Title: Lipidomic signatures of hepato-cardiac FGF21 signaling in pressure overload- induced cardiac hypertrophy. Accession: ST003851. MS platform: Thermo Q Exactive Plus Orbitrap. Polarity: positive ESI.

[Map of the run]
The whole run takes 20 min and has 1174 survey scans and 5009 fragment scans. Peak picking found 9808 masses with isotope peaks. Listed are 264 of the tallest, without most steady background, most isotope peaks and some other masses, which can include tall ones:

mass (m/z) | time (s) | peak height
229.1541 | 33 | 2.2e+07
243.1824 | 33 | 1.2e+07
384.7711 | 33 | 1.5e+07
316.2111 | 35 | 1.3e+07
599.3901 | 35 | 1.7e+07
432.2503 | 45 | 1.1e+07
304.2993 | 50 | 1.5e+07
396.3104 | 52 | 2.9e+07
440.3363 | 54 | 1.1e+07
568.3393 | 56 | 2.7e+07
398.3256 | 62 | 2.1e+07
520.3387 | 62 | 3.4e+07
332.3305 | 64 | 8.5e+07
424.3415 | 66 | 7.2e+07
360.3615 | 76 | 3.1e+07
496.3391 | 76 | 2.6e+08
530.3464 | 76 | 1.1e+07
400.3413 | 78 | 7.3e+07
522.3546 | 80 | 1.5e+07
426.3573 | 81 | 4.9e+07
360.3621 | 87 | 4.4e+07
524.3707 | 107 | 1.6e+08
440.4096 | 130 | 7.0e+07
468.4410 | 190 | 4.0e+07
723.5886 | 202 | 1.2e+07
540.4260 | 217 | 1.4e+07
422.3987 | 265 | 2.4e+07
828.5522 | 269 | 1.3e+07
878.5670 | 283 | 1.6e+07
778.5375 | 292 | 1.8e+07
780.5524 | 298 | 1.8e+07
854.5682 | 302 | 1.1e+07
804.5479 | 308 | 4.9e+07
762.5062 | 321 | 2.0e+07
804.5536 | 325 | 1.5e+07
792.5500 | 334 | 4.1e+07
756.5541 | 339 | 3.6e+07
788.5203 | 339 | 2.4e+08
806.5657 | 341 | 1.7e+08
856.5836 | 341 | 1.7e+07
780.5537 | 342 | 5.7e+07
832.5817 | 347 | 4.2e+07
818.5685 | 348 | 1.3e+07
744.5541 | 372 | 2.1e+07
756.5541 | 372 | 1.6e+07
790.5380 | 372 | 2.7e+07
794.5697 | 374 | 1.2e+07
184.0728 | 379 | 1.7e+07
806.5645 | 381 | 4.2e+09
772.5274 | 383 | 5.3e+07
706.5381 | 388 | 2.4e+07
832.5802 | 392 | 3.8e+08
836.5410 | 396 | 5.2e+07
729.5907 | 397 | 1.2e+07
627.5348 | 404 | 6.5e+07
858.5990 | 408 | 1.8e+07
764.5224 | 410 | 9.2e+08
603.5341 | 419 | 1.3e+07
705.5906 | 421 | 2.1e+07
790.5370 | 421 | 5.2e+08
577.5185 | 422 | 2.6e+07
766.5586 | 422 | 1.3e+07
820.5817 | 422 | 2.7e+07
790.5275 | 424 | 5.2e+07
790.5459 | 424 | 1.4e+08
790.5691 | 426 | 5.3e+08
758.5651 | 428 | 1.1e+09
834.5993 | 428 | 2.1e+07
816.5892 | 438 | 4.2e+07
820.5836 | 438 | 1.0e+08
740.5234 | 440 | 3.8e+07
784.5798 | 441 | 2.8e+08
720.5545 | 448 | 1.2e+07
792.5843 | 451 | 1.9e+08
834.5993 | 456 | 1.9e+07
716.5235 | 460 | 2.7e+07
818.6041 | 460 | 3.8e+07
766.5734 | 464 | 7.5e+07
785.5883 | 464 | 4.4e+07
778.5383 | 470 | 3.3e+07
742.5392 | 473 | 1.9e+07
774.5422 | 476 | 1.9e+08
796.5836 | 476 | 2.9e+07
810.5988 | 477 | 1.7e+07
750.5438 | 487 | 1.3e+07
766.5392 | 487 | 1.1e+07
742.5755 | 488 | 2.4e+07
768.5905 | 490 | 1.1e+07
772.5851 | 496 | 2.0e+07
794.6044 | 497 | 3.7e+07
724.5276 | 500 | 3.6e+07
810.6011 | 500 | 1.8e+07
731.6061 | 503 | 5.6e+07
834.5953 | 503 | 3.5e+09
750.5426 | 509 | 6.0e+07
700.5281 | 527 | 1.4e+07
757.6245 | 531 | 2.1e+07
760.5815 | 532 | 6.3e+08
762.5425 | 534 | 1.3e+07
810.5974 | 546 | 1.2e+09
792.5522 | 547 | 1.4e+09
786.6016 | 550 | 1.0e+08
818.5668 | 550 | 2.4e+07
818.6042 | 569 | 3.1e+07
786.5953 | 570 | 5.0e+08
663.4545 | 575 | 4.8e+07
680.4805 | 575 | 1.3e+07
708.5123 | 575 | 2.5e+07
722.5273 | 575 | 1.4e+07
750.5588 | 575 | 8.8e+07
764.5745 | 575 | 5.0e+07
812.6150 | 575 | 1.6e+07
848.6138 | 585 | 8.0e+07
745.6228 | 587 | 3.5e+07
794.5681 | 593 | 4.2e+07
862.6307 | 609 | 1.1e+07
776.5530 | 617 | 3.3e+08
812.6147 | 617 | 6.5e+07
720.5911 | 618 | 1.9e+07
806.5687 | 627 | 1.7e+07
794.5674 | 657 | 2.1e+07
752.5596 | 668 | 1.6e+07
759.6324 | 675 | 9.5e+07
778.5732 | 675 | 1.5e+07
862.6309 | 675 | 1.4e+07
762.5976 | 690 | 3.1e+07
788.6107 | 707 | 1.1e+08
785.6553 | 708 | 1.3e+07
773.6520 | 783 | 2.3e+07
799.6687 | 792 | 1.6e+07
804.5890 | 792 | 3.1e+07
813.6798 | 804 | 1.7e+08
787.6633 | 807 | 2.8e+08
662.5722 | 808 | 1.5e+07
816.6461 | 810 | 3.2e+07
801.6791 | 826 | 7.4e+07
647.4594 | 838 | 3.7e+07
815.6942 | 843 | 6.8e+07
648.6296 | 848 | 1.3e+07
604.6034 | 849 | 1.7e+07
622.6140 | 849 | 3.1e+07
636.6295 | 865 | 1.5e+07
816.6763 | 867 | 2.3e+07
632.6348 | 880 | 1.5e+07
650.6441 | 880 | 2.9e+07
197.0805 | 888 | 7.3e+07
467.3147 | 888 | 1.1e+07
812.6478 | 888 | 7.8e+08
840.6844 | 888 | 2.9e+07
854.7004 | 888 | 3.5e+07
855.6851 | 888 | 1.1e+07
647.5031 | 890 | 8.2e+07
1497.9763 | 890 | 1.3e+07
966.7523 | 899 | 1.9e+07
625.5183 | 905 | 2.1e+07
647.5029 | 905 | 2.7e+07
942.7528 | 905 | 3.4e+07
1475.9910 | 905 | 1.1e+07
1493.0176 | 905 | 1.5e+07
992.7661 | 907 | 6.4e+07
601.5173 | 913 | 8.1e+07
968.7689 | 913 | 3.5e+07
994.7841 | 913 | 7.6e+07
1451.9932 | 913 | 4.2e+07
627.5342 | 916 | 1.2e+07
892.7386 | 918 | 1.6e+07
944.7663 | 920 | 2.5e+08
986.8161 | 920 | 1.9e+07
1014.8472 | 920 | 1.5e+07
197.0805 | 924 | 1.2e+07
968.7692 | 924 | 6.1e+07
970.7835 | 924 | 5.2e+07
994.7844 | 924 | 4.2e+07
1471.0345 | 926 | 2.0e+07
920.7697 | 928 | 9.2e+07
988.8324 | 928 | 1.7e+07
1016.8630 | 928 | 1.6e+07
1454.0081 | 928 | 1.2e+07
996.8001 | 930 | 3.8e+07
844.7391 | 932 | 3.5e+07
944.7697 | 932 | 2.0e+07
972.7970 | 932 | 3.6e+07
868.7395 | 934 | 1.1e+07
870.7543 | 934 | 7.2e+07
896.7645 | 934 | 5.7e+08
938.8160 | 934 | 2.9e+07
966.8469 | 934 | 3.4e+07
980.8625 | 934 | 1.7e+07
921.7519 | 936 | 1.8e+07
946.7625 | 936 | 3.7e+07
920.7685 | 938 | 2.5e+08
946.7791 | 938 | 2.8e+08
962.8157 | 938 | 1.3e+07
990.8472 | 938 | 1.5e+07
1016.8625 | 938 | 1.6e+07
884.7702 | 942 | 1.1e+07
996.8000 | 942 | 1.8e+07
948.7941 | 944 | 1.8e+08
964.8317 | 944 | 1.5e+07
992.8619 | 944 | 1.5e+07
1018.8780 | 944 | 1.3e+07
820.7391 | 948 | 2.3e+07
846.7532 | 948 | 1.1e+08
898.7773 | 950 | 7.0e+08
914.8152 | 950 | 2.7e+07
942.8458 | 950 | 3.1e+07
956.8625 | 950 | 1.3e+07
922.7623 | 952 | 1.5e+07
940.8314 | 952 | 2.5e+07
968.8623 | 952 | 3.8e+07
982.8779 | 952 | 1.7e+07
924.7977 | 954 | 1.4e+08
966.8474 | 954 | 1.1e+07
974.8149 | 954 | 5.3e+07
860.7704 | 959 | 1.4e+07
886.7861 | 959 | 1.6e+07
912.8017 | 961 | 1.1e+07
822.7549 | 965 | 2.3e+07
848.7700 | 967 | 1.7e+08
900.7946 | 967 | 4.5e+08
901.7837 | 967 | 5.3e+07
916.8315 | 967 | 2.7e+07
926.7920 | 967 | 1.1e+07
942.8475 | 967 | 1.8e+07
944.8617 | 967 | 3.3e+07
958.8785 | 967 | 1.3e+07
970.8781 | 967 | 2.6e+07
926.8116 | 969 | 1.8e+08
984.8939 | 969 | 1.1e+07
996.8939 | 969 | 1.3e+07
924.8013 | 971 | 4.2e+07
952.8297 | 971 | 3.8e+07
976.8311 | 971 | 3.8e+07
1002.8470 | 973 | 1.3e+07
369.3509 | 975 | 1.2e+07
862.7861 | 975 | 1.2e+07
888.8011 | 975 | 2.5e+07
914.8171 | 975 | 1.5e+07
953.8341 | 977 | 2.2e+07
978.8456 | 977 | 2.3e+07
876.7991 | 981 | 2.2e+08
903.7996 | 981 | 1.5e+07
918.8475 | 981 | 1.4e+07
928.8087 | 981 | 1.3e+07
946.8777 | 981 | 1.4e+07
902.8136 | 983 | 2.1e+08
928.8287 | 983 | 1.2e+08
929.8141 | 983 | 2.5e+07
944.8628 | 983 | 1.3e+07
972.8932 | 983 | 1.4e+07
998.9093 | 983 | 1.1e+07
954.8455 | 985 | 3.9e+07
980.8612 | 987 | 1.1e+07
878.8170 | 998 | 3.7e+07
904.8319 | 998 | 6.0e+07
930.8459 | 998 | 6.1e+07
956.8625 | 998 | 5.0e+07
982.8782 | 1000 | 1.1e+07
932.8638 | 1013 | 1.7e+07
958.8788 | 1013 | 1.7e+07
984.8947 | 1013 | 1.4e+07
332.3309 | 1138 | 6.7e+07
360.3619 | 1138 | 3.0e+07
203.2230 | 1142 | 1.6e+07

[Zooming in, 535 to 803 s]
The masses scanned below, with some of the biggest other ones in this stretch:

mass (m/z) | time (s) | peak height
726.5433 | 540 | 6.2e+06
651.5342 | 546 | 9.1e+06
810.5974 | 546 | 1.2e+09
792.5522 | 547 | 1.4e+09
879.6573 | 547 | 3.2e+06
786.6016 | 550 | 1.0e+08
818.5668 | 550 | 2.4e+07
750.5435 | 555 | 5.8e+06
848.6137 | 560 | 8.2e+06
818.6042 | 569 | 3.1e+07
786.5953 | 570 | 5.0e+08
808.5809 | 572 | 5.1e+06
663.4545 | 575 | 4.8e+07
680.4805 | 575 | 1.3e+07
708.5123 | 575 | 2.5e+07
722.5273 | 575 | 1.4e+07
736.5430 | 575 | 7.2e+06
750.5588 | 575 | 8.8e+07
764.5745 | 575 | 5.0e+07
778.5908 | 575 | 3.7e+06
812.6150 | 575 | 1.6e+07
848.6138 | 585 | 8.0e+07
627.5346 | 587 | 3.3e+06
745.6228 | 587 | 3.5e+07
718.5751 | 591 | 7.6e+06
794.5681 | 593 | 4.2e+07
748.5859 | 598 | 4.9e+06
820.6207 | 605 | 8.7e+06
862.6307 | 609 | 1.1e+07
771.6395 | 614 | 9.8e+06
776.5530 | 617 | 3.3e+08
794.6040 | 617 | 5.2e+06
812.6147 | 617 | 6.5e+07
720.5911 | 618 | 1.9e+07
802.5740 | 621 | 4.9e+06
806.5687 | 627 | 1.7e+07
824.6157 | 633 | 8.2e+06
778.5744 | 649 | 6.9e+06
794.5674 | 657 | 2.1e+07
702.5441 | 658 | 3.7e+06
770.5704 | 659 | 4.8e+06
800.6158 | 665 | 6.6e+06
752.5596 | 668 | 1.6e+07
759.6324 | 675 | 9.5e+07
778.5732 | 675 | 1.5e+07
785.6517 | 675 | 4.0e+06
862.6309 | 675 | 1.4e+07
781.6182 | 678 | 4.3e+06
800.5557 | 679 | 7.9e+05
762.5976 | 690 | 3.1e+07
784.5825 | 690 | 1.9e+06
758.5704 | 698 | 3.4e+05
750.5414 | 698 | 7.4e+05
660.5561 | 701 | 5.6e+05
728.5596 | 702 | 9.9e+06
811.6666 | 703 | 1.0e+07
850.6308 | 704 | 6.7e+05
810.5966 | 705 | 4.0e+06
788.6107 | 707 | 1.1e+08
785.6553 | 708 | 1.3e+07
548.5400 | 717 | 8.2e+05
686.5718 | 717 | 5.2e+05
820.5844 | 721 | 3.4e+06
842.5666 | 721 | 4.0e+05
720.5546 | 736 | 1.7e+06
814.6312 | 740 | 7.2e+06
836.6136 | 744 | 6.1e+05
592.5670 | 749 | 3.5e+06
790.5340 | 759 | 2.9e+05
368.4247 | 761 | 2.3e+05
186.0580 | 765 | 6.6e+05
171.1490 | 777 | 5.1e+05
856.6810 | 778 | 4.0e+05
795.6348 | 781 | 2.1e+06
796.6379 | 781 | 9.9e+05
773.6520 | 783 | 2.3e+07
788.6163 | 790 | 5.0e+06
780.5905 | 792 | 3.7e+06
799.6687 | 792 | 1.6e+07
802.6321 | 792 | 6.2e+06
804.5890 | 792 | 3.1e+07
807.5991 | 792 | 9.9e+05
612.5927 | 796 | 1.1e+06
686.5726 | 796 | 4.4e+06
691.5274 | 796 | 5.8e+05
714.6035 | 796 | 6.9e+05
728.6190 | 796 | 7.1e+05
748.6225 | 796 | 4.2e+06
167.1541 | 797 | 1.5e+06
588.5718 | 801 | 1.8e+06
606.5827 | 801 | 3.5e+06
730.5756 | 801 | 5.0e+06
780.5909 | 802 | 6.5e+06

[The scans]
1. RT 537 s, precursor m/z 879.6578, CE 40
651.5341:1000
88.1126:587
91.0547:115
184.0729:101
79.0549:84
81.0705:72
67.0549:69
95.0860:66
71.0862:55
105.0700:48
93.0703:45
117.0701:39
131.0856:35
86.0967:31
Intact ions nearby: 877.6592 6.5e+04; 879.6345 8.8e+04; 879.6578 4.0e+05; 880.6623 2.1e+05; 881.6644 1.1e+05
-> Best ion formula, uncertain: C50H92N2O8P+. Another ion of the same compound would help confirm this.

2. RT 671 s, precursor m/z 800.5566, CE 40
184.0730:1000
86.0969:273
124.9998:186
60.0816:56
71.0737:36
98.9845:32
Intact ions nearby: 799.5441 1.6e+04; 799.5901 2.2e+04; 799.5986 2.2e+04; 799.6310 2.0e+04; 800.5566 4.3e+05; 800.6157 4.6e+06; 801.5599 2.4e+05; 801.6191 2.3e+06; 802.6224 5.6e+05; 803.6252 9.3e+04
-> Ion formula C45H80NNaO7P+; adduct and structure open. Another ion of the same compound would help confirm this.

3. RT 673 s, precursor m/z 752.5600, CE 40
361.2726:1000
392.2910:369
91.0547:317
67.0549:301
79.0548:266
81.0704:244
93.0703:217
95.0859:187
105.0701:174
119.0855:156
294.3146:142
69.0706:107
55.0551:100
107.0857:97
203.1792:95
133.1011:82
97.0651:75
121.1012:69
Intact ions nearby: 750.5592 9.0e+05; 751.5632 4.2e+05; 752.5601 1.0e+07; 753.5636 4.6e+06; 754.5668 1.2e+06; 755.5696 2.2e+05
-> Fragments: 361.2726 C23H37O3+, 119.0855 C9H11+, 105.0701 C8H9+, 95.0859 C7H11+, 93.0703 C7H9+, 91.0547 C7H7+. Level 3: C43H78NO7P | [M+H]+ | PE O-38:5 or isomer.

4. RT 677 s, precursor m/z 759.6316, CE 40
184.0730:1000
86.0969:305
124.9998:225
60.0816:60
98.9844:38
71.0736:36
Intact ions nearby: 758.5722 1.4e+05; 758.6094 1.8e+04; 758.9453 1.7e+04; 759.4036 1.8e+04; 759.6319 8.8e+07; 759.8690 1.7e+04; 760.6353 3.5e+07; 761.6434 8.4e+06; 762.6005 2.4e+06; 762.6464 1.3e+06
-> Lipid SM 38:1;O2 (C43H87N2O6P, [M+H]+); chains and positions are not fixed.

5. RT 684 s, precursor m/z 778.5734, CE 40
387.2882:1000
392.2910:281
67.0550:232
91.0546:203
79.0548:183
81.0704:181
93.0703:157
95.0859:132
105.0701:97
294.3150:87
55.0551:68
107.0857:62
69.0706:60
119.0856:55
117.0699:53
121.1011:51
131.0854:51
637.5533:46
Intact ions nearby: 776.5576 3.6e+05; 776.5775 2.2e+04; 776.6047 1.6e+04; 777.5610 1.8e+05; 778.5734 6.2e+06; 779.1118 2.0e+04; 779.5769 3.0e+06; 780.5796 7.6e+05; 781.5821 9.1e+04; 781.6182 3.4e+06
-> Ion formula C45H81NO7P+; adduct and structure open.

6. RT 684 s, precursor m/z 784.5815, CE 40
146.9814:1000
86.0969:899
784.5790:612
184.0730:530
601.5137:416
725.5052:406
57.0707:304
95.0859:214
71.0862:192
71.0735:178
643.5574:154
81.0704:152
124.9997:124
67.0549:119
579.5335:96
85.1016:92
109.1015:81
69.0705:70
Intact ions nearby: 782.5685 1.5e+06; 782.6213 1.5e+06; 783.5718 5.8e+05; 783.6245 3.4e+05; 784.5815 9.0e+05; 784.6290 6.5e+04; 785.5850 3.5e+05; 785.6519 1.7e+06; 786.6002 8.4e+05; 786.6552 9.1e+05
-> Fragment formulas: 146.9814 C2H5NaO4P+, 95.0859 C7H11+, 86.0969 C5H12N+, 81.0704 C6H9+, 71.0862 C5H11+, 57.0707 C4H9+. Level 4: C42H84NNaO8P+.

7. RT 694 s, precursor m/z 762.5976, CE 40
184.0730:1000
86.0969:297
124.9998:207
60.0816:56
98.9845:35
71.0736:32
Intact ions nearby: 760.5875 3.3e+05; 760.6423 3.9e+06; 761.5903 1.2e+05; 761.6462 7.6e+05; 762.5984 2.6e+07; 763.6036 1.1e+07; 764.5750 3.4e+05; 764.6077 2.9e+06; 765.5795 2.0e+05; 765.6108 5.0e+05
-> [M+H]+ of PC 34:0, C42H84NO8P (rule-based lipid annotation).

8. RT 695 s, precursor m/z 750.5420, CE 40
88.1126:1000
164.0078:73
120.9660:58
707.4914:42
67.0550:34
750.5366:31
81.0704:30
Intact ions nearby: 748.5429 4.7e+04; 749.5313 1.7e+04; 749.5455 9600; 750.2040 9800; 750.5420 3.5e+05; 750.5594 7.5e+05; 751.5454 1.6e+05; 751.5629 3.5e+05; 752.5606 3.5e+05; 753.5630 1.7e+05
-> Fragment formulas: 164.0078 C2H8NNaO4P+, 88.1126 C5H14N+. Likely the lipid PE O-36:3 (C41H78NO7P, [M+Na]+). The spectrum may be mixed.

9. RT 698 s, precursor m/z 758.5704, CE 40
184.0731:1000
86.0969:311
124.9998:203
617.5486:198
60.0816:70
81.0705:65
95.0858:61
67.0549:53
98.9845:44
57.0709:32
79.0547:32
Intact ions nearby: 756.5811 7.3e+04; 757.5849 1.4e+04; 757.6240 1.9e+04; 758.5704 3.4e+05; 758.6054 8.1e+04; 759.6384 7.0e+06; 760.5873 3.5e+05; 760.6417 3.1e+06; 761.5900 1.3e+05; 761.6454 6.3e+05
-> Ion formula C42H81NO8P+; adduct and structure open.

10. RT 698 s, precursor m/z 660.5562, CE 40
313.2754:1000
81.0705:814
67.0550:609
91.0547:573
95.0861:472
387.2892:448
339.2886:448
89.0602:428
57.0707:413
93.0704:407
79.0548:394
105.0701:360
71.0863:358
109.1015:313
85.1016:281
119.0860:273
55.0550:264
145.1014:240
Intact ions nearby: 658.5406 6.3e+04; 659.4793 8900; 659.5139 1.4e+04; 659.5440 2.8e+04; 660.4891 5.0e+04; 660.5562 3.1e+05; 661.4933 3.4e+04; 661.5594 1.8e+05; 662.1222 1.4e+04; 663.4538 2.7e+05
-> Best ion formula, uncertain: C41H74NO5+.

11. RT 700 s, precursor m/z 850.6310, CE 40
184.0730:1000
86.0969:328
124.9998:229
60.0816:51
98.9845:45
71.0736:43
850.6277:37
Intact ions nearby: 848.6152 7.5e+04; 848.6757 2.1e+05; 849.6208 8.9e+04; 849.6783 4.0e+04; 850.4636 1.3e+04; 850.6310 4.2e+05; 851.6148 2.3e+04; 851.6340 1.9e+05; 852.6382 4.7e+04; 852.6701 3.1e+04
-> Ion formula C49H89NO8P+; adduct and structure open.

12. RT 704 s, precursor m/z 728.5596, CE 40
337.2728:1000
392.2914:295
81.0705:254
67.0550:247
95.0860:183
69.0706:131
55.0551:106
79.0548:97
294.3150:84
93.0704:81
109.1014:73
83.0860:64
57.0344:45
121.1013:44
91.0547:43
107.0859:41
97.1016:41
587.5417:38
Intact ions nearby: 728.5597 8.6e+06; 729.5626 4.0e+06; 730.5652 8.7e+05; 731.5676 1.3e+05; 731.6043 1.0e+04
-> Comes out with scan 8, and the two masses fit one molecule, C41H78NO7P, as [M+Na]+ there and [M+H]+ here. So this ion is probably C41H79NO7P+.

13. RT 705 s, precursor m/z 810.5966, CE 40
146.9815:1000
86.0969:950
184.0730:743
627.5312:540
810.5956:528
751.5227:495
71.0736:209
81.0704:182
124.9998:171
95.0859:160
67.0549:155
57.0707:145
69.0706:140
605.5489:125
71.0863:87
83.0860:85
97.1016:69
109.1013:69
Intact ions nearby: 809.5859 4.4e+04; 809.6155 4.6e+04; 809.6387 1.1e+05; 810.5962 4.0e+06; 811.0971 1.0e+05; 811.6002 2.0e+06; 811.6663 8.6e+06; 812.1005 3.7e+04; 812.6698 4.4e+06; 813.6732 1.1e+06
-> Lipid PC 36:1 (C44H86NO8P, [M+Na]+); chains and positions are not fixed. Another ion of the same compound would help confirm this.

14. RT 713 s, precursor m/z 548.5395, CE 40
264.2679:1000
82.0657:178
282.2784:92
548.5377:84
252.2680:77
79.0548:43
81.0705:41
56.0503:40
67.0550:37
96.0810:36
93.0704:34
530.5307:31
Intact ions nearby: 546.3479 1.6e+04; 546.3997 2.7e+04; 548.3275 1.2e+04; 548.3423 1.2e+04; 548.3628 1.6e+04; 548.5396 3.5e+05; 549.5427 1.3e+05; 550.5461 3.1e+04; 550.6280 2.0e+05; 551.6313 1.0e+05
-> Peaks explained: 282.2784 C18H36NO+, 264.2679 C18H34N+, 82.0657 C5H8N+. Level 3: Cer 18:1;O2/18:0 | C36H71NO3 | [M+H-H2O]+. Double-bond positions are not determined.

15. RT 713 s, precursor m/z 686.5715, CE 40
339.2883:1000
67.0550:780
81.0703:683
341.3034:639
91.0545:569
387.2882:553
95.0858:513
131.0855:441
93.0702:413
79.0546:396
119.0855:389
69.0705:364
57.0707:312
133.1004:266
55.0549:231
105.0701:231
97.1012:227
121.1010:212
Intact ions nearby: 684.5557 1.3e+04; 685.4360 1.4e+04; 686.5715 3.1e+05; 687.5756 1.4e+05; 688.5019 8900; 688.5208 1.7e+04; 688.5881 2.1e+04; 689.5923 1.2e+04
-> Fragment formulas: 339.2883 C21H39O3+, 91.0545 C7H7+, 81.0703 C6H9+, 67.0550 C5H7+. Best ion formula, uncertain: C43H76NO5+.

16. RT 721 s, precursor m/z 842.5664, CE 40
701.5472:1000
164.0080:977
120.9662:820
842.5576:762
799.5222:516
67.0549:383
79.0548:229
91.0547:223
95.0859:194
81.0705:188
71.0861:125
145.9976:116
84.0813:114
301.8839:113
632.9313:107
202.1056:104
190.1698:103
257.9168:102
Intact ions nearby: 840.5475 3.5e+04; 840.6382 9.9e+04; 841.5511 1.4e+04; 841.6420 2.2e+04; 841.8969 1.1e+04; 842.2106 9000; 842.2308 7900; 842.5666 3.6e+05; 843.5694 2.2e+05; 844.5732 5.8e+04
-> Fragment formulas: 91.0547 C7H7+, 79.0548 C6H7+, 67.0549 C5H7+. Fragments are those of a phosphatidylethanolamine. Mass fits PE 44:9, C49H80NO8P, as [M+H]+.

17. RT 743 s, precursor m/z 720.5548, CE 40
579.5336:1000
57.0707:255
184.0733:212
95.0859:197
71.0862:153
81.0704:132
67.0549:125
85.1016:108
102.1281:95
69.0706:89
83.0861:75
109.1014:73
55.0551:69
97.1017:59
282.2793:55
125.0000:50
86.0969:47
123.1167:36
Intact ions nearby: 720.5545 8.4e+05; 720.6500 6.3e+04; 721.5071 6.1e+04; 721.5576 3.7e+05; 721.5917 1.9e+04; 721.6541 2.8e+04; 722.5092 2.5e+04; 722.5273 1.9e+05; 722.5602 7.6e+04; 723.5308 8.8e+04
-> Ion formula C39H79NO8P+; adduct and structure open. Likely class: Glycerophospholipids.

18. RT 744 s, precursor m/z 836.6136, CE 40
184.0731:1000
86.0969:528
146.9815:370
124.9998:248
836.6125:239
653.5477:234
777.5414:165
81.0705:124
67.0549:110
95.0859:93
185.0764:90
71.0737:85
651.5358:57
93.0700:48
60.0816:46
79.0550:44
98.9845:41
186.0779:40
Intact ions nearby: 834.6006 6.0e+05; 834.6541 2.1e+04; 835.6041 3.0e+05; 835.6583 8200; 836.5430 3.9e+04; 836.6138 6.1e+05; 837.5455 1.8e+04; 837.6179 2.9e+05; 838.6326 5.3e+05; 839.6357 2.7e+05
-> Ion formula C46H88NNaO8P+; adduct and structure open. Another ion of the same compound would help confirm this.

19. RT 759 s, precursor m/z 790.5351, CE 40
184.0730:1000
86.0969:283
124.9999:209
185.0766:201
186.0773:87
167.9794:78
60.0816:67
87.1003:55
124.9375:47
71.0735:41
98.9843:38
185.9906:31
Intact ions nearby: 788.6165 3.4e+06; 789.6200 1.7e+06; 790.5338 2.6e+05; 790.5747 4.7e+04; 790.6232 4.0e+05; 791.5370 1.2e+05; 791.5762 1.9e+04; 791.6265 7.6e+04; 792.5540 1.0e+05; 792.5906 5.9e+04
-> Small ions: 86.0969 C5H12N+, 60.0816 C3H10N+. The spectrum may be mixed.

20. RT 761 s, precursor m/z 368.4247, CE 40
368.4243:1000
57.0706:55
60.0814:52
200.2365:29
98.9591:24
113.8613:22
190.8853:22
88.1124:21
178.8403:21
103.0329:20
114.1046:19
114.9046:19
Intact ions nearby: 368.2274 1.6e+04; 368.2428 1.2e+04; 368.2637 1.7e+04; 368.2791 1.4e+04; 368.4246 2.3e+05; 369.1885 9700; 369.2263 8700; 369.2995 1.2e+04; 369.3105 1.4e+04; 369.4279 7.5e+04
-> Ion formula C25H54N+; adduct and structure open. This scan alone may not settle the call.

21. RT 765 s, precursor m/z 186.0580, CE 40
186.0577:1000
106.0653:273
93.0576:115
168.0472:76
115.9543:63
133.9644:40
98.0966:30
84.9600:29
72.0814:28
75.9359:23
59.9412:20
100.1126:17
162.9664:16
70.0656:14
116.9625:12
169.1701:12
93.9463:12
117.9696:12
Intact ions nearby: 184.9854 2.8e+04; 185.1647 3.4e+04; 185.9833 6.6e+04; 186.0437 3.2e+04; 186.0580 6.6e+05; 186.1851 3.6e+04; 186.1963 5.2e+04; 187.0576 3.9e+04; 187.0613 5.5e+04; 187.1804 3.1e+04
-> Neutral losses: H2O to 168.0472. Best ion formula, uncertain: C8H12NO2S+. The call may need more than this one scan.

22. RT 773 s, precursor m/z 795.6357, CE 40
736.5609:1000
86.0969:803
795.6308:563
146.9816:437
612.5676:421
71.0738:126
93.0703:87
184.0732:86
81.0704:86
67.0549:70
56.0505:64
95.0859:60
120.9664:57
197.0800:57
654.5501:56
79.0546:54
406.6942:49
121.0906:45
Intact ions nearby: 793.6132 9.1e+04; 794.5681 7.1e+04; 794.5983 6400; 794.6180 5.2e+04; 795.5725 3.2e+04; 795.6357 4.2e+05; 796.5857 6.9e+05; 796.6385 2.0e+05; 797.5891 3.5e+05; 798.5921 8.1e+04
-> Small ions: 93.0703 C7H9+, 86.0969 C5H12N+, 81.0704 C6H9+, 67.0549 C5H7+, 56.0505 C3H6N+.

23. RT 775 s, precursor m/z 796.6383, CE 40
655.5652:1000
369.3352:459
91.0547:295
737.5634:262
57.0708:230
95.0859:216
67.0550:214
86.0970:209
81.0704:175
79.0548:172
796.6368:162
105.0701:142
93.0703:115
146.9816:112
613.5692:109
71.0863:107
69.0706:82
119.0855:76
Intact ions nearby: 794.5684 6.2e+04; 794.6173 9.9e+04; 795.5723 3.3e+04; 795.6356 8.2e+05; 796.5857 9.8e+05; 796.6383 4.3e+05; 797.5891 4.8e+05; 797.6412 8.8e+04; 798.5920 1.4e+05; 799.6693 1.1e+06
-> Ion formula C44H89N2NaO6P+; adduct and structure open. What was isolated is the M+1 isotope of that ion. The spectrum may be mixed.

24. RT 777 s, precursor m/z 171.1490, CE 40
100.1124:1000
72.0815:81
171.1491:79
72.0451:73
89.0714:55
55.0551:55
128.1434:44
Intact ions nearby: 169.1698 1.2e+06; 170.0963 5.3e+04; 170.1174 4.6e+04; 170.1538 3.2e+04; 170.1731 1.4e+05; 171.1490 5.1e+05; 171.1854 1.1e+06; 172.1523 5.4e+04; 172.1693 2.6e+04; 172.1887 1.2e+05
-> Peaks explained: 100.1124 C6H14N+, 72.0815 C4H10N+, 72.0451 C3H6NO+. Likely formula C9H18N2O ([M+H]+, ion C9H19N2O+). The spectrum may be mixed.
Structure candidates for C9H18N2O [M+H]+, most likely first: 21% 2-amino-N-cyclohexylpropanamide, CC(N)C(=O)NC1CCCCC1 | 79% not listed

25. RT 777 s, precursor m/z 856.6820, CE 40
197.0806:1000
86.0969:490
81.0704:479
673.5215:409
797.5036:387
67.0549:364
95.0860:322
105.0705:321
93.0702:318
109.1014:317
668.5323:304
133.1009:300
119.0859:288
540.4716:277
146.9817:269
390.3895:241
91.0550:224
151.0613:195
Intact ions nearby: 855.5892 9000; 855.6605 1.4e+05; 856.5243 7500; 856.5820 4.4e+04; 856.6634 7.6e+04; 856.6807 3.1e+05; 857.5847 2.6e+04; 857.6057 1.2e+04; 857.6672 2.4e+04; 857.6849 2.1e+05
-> Small ions: 105.0705 C8H9+, 95.0860 C7H11+, 86.0969 C5H12N+, 81.0704 C6H9+, 67.0549 C5H7+. Possible markers: 86.0969 (leucine or isoleucine immonium).

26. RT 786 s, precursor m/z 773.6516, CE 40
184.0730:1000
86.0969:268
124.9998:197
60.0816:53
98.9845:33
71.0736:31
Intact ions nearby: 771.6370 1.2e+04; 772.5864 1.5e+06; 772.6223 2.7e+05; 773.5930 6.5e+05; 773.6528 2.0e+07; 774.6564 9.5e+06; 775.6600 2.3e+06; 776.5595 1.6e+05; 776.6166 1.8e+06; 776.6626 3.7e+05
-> Assigned ions: 184.0730 C5H15NO4P+, 124.9998 C2H6O4P+, 86.0969 C5H12N+, 60.0816 C3H10N+. Lipid: SM 39:1;O2 (C44H89N2O6P, [M+H]+).

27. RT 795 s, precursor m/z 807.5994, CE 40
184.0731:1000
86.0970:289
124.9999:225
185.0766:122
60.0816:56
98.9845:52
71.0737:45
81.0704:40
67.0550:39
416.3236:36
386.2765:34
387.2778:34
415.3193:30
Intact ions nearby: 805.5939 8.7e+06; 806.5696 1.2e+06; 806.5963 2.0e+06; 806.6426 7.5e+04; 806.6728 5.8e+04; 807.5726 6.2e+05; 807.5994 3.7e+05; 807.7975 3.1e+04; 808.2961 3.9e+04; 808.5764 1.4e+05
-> A weak lead: PC O-38:7, C46H80NO7P, [M+NH4]+. Another ion of the same compound would help confirm this. The spectrum may be mixed.

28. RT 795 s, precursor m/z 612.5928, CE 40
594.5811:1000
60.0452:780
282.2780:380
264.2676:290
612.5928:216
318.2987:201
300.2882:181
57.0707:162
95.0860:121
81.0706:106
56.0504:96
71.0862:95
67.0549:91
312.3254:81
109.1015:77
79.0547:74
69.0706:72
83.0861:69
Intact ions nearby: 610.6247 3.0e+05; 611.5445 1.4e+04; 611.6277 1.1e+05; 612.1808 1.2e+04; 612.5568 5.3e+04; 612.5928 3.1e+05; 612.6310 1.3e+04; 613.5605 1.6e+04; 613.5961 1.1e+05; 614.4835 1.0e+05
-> A weak lead: Cer 38:0;O3, C38H77NO4, [M+H]+.

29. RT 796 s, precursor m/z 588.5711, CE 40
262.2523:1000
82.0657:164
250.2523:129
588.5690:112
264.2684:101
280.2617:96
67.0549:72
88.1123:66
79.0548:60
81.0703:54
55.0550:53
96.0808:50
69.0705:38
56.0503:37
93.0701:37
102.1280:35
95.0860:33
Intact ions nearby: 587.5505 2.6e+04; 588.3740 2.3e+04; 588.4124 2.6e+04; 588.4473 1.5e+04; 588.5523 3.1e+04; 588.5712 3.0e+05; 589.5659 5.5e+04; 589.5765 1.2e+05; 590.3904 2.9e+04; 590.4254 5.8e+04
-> A weak lead: Cer 39:2;O2, C39H75NO3, [M+H-H2O]+.

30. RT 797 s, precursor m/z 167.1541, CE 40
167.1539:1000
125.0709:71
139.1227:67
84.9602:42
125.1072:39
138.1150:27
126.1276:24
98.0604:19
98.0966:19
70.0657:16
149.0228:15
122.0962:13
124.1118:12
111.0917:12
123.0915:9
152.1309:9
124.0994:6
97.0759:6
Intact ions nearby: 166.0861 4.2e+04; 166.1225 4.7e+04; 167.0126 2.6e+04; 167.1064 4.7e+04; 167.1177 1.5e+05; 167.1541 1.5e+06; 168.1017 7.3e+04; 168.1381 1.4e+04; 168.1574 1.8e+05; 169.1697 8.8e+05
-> Neutral losses: C2H4 to 139.1227, C3H6 to 125.1072, C2H7N to 122.0962, C4H8 to 111.0917. Ion formula C10H19N2+; adduct and structure open.

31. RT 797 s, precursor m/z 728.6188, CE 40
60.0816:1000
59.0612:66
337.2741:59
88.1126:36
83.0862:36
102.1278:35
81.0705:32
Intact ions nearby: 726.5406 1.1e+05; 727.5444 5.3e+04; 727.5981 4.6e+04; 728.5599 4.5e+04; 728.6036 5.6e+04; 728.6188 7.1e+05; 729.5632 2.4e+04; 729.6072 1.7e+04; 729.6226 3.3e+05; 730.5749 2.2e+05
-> Small ions: 60.0816 C3H10N+, 59.0612 C2H7N2+.

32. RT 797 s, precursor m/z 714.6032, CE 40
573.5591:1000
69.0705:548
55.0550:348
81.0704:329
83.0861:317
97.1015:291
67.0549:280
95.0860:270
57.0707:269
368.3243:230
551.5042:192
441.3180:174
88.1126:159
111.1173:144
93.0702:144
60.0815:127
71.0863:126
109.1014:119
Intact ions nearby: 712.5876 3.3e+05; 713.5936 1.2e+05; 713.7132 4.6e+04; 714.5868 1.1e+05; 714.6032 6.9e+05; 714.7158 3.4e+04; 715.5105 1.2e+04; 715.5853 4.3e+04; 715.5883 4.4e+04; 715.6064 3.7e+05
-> Small ions: 97.1015 C7H13+, 83.0861 C6H11+, 81.0704 C6H9+, 69.0705 C5H9+, 55.0550 C4H7+. Ranked ion formulas (unconfirmed): C45H80NO5+, score 0.76.

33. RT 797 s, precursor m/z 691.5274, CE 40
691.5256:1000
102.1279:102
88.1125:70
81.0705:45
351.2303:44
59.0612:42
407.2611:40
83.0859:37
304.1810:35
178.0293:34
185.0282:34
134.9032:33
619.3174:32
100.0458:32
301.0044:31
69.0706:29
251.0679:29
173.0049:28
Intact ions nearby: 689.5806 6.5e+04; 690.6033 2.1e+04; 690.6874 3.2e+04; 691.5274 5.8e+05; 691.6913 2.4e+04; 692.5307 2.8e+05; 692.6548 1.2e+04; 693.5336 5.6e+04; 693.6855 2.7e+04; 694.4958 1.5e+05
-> Ion formula C43H72NaO5+; adduct and structure open. Another ion of the same compound would help confirm this.

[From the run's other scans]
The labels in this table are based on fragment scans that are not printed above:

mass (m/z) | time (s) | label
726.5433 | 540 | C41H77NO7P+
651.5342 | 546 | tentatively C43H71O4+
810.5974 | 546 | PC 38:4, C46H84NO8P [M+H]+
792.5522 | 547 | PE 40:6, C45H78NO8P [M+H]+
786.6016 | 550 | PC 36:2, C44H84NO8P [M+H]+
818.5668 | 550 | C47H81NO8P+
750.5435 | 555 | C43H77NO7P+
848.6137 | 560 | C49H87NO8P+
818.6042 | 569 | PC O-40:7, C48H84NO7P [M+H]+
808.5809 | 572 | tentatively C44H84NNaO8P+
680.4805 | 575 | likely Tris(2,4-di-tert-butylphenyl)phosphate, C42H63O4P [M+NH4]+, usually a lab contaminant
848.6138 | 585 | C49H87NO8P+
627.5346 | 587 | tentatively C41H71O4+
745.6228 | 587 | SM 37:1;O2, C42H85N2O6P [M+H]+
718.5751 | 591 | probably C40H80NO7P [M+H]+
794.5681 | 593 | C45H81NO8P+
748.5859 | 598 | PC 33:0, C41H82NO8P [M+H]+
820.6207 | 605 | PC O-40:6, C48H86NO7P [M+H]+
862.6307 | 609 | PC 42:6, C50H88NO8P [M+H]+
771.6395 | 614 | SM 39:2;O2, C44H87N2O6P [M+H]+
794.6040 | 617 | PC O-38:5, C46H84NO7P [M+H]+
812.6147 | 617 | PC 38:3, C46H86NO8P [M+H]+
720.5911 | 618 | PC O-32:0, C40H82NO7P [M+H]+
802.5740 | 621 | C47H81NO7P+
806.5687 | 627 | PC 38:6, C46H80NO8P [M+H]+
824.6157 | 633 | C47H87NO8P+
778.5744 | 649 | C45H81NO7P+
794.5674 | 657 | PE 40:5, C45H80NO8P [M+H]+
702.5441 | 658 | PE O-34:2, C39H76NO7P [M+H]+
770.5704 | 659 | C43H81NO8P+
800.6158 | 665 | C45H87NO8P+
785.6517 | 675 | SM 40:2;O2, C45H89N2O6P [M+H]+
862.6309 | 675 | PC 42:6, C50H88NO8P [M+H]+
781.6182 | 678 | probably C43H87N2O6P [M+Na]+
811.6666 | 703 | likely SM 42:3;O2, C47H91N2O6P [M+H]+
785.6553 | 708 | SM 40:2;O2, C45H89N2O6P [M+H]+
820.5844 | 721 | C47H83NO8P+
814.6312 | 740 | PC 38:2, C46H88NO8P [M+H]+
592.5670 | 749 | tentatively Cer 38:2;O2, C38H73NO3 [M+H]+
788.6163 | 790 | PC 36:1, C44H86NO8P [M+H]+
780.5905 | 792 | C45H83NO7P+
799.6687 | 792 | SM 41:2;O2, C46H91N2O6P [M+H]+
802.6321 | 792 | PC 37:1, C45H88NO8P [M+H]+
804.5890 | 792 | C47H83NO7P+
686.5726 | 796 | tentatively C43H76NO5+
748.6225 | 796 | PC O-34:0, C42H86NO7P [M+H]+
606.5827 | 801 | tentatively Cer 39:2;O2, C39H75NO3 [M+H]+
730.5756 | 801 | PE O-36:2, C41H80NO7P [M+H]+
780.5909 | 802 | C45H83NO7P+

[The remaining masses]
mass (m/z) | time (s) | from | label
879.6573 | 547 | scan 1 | tentatively C50H92N2O8P+
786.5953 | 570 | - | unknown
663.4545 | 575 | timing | probably [M+H]+ of the molecule that gives 680.4805 (likely Tris(2,4-di-tert-butylphenyl)phosphate), usually a lab contaminant
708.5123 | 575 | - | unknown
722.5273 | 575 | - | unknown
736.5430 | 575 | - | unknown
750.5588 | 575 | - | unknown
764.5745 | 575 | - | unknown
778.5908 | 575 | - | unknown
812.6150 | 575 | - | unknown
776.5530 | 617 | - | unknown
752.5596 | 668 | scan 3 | tentatively PE O-38:5 or an isomer, C43H78NO7P [M+H]+
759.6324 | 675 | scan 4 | SM 38:1;O2, C43H87N2O6P [M+H]+
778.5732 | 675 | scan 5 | C45H81NO7P+
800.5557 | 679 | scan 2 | probably C45H80NNaO7P+
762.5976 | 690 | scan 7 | PC 34:0, C42H84NO8P [M+H]+
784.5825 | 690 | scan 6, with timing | probably [M+Na]+ of the molecule that gives 762.5976 (PC 34:0)
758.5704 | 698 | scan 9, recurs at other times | C42H81NO8P+ (perhaps background, or a peak's tail)
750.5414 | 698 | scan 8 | likely PE O-36:3, C41H78NO7P [M+Na]+ (the spectrum may be mixed)
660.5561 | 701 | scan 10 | tentatively C41H74NO5+
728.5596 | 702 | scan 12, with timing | probably [M+H]+ of the molecule that gives 750.5414 (likely PE O-36:3)
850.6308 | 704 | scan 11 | C49H89NO8P+
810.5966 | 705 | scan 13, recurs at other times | likely PC 36:1, C44H86NO8P [M+Na]+ (perhaps background, or a peak's tail)
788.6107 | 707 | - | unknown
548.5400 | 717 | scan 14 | Cer 18:1;O2/18:0, C36H71NO3 [M+H-H2O]+
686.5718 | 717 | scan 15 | tentatively C43H76NO5+
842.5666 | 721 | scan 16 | PE 44:9, C49H80NO8P [M+H]+
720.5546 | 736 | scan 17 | C39H79NO8P+
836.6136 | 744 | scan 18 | probably C46H88NNaO8P+
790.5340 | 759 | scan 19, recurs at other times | unknown (perhaps background, or a peak's tail)
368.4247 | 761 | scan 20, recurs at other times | probably C25H54N+ (perhaps background, or a peak's tail)
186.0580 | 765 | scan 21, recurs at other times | tentatively C8H12NO2S+ (perhaps background, or a peak's tail)
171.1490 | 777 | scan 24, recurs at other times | probably C9H18N2O [M+H]+ (the spectrum may be mixed) (perhaps background, or a peak's tail)
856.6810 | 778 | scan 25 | unknown
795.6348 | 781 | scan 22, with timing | probably [M+Na]+ of the molecule that gives 773.6520 (SM 39:1;O2)
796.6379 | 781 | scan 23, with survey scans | probably an isotope peak of 795.6348
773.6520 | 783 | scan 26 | SM 39:1;O2, C44H89N2O6P [M+H]+
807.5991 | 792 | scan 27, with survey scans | probably an isotope peak of 804.5890, and not the ion that its scan alone suggests
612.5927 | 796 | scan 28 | tentatively Cer 38:0;O3, C38H77NO4 [M+H]+
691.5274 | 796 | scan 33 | probably C43H72NaO5+
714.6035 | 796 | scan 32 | unknown
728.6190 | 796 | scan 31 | unknown
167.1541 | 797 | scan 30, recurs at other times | C10H19N2+ (perhaps background, or a peak's tail)
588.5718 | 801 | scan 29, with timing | probably [M+H-H2O]+ of the molecule that gives 606.5827 (tentatively Cer 39:2;O2)

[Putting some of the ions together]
- At 575 s, 2 masses probably come from one molecule, likely Tris(2,4-di-tert-butylphenyl)phosphate (C42H63O4P), usually a lab contaminant: 680.4805 [M+NH4]+ and 663.4545 [M+H]+.
- At 690 s, 2 masses probably come from one molecule, PC 34:0 (C42H84NO8P): 762.5976 [M+H]+ and 784.5825 [M+Na]+.
- At 698 s, 2 masses probably come from one molecule, likely PE O-36:3 (C41H78NO7P): 750.5414 [M+Na]+ and 728.5596 [M+H]+.
- At 783 s, 2 masses probably come from one molecule, SM 39:1;O2 (C44H89N2O6P): 773.6520 [M+H]+ and 795.6348 [M+Na]+.
- At 801 s, 2 masses probably come from one molecule, tentatively Cer 39:2;O2 (C39H75NO3): 606.5827 [M+H]+ and 588.5718 [M+H-H2O]+.